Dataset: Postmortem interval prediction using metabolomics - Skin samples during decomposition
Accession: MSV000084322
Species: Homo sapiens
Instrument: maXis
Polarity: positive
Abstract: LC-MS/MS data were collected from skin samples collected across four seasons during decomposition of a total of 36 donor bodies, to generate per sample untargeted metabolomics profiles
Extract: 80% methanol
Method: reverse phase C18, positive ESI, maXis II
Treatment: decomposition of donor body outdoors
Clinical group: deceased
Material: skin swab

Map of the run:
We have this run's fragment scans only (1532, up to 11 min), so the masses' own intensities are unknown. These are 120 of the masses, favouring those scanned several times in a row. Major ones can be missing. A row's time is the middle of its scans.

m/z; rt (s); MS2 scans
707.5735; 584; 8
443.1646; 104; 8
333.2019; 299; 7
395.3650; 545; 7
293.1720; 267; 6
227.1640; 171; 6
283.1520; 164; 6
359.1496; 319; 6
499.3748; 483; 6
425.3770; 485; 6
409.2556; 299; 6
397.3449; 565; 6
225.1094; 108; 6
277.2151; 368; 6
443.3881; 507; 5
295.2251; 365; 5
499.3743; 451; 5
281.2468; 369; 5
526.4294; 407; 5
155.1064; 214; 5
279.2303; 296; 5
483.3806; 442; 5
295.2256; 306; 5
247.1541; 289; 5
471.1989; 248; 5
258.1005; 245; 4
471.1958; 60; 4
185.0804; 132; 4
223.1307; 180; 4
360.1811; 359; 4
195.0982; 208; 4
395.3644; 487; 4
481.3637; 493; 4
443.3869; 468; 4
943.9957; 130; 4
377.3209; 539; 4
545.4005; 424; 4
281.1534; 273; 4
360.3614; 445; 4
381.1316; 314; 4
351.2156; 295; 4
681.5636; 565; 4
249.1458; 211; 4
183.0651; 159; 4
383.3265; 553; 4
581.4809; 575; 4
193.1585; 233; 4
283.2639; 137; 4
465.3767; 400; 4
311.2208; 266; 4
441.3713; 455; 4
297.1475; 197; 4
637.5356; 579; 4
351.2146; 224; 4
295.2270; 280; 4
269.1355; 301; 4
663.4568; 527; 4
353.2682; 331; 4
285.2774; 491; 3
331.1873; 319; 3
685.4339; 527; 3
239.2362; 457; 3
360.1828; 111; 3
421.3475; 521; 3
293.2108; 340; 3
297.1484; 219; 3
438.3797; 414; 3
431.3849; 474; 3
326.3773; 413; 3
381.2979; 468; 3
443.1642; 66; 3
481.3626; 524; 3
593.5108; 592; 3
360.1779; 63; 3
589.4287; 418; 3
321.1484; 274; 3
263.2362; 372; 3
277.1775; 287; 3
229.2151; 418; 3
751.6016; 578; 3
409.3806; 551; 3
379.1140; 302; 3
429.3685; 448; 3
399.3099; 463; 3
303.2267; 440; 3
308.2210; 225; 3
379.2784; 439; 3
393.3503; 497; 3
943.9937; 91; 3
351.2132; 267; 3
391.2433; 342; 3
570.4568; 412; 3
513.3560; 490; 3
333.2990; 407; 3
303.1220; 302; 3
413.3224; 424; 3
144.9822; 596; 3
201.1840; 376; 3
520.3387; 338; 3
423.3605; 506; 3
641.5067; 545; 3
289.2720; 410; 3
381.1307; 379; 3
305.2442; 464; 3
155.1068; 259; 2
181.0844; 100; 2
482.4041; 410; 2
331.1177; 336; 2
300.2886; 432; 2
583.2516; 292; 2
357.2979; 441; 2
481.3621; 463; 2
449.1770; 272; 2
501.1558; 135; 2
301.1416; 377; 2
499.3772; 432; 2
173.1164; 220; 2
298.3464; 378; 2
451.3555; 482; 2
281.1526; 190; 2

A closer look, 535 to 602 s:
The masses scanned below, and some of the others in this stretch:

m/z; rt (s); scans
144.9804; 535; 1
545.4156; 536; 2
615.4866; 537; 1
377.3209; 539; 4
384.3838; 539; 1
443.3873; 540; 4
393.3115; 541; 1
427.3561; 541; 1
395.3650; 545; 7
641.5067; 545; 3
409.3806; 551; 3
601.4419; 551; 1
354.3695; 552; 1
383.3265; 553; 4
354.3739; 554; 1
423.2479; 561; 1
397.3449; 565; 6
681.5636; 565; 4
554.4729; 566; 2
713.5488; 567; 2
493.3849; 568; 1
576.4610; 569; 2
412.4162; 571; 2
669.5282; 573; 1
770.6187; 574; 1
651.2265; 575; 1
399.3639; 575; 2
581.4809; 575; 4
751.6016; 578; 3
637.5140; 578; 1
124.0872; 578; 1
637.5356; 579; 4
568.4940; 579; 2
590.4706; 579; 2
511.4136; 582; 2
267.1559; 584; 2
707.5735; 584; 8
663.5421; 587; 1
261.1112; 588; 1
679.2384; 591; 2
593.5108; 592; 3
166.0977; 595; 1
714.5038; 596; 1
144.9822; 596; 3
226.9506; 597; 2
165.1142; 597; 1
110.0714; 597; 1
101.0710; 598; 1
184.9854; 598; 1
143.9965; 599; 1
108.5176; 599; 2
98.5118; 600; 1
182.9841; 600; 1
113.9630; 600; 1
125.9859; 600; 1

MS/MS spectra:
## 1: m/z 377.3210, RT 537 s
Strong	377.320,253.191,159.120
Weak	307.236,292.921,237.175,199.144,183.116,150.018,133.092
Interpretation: Ion formula probably C28H41+. This scan alone may not settle the call.

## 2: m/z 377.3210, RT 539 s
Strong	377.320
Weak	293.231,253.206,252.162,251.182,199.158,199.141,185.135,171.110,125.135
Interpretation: Ion formula probably C28H41+.

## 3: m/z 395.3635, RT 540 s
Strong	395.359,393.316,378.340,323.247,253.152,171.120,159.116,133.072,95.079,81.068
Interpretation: Precursor loses NH3 to 378.340.

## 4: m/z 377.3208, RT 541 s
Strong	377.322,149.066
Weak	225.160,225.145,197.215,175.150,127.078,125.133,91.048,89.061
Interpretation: Ion formula probably C28H41+. This scan alone may not settle the call.

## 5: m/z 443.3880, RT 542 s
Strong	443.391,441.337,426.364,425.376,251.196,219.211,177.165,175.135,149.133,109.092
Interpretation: Ion formula probably C30H51O2+.

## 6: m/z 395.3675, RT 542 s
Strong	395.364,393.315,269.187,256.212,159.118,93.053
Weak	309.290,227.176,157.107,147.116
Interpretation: Ion formula probably C29H47+. This scan alone may not settle the call. Much of the strong signal is not assigned to this ion.

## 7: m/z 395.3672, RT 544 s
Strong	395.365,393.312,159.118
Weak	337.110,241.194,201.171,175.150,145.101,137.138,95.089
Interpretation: Ion formula probably C29H47+. This scan alone may not settle the call.

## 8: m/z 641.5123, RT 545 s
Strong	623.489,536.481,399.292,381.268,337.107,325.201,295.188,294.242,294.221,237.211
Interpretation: Ion formula probably C36H69N2O7+. Confidence 0.58.
Assigned peaks: 294.221 C21H28N+ | 294.242 C18H32NO2+ | 325.201 C18H29O5+ | 381.268 C22H37O5+
Chance of each structure for C36H68N2O7 [M+H]+: CC(C)CCCCCCCCCCCC(=O)OC(CCCCCCCCCCC(C)C)CC(=O)NCC(=O)NC(CO)C(=O)O (0.38) | Topostin D (D640), CCCCCCCCCCCCCC(CC(=O)NCC(=O)NC(CO)C(=O)O)OC(=O)CCCCCCCCCCCC(C)C (0.09) | NAGlySer 15:0/16:0, CCCCCCCCCCCCCCC(=O)OC(CCCCCCCC)CCCCCCC(=O)NCC(=O)NC(CO)C(=O)O (0.03) | other (0.50)

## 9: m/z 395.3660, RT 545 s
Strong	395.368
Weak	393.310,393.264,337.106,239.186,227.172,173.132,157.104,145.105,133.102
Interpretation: Ion formula probably C29H47+. This scan alone may not settle the call.

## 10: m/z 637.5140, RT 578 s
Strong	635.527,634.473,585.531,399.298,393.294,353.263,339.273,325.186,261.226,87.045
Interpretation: Small ions: 87.045 C4H7O2+.

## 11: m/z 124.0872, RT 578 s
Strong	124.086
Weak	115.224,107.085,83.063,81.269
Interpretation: The ion is C6H10N3+. This scan alone may not settle the call.

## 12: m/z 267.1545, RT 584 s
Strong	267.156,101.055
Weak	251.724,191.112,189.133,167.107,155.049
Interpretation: Ion formula probably C13H24NaO4+. This scan alone may not settle the call.

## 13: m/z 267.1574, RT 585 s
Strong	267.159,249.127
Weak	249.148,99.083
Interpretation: The ion is C13H24NaO4+. This scan alone may not settle the call.

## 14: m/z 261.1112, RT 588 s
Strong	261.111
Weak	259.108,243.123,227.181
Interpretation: Ion formula probably C13H18NaO4+. Another ion of the same compound would help confirm this.

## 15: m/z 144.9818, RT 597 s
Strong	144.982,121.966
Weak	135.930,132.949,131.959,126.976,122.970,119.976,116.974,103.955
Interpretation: Likely inorganic or metal-containing ion. Confidence 0.80.

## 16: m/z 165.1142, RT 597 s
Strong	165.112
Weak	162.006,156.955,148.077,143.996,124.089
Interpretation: Ion formula probably C8H13N4+. This scan alone may not settle the call.

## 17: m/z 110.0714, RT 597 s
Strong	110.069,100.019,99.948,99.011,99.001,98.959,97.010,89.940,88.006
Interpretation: Ion C5H8N3+, likely [M+H]+ of C5H7N3; structure open. Much of the strong signal is not assigned to this ion.

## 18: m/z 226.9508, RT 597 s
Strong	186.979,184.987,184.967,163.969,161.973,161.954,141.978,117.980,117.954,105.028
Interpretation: Likely salt cluster ion. This scan alone may not settle the call. Confidence 0.77.

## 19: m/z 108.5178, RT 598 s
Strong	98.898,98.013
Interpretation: Likely inorganic or metal-containing ion. This scan alone may not settle the call. Confidence 0.78.

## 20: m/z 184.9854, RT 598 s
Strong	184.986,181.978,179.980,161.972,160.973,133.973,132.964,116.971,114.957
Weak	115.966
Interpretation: Likely inorganic or metal-containing ion. This scan alone may not settle the call. Confidence 0.78.

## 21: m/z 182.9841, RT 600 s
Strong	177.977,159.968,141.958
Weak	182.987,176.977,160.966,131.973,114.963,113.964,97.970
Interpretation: Likely inorganic or metal-containing ion. Confidence 0.80.

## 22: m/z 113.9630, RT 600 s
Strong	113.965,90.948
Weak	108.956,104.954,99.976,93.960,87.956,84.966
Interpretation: Probably not a sample metabolite as such: iron adduct ion, FeC2H4NO+. This scan alone may not settle the call. Confidence 0.95.

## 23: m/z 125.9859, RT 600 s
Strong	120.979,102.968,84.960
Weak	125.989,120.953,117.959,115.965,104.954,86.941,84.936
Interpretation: Likely inorganic or metal-containing ion. Confidence 0.80.

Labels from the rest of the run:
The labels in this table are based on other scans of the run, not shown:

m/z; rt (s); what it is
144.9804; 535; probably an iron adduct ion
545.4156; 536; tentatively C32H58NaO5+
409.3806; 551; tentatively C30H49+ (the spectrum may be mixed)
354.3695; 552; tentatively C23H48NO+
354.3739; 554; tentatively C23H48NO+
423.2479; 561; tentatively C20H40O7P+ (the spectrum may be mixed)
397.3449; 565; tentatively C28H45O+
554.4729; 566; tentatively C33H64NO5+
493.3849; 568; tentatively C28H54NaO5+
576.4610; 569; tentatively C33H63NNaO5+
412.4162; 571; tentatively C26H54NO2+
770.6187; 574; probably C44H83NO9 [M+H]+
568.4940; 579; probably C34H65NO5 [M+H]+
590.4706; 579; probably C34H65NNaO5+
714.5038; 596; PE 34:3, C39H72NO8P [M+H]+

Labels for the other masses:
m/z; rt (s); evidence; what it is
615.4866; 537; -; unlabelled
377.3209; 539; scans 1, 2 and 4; tentatively C28H41+
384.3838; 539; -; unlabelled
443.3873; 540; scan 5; tentatively C30H51O2+
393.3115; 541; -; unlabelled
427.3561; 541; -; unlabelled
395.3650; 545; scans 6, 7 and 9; tentatively C29H47+ (the spectrum may be mixed)
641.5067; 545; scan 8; tentatively C36H69N2O7+
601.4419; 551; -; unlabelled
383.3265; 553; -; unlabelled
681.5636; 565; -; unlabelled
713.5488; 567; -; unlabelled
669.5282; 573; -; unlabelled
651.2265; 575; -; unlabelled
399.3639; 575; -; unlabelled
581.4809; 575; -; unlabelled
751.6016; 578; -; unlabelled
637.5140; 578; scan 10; unlabelled
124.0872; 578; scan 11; probably C6H10N3+
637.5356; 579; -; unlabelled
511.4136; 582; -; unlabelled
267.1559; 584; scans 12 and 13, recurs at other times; tentatively C13H24NaO4+ (perhaps background, or a peak's tail)
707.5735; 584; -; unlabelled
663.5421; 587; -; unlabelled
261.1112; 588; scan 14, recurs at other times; tentatively C13H18NaO4+ (perhaps background, or a peak's tail)
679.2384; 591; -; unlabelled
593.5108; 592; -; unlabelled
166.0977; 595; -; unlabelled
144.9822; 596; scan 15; probably an inorganic or metal-containing ion
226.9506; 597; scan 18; probably a salt cluster ion
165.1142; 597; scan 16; tentatively C8H13N4+
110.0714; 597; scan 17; probably C5H7N3 [M+H]+ (the spectrum may be mixed)
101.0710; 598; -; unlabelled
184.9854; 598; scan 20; probably an inorganic or metal-containing ion
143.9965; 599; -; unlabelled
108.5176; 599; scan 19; probably an inorganic or metal-containing ion
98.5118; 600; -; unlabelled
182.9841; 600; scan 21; probably an inorganic or metal-containing ion
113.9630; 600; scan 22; probably an iron adduct ion
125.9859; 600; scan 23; probably an inorganic or metal-containing ion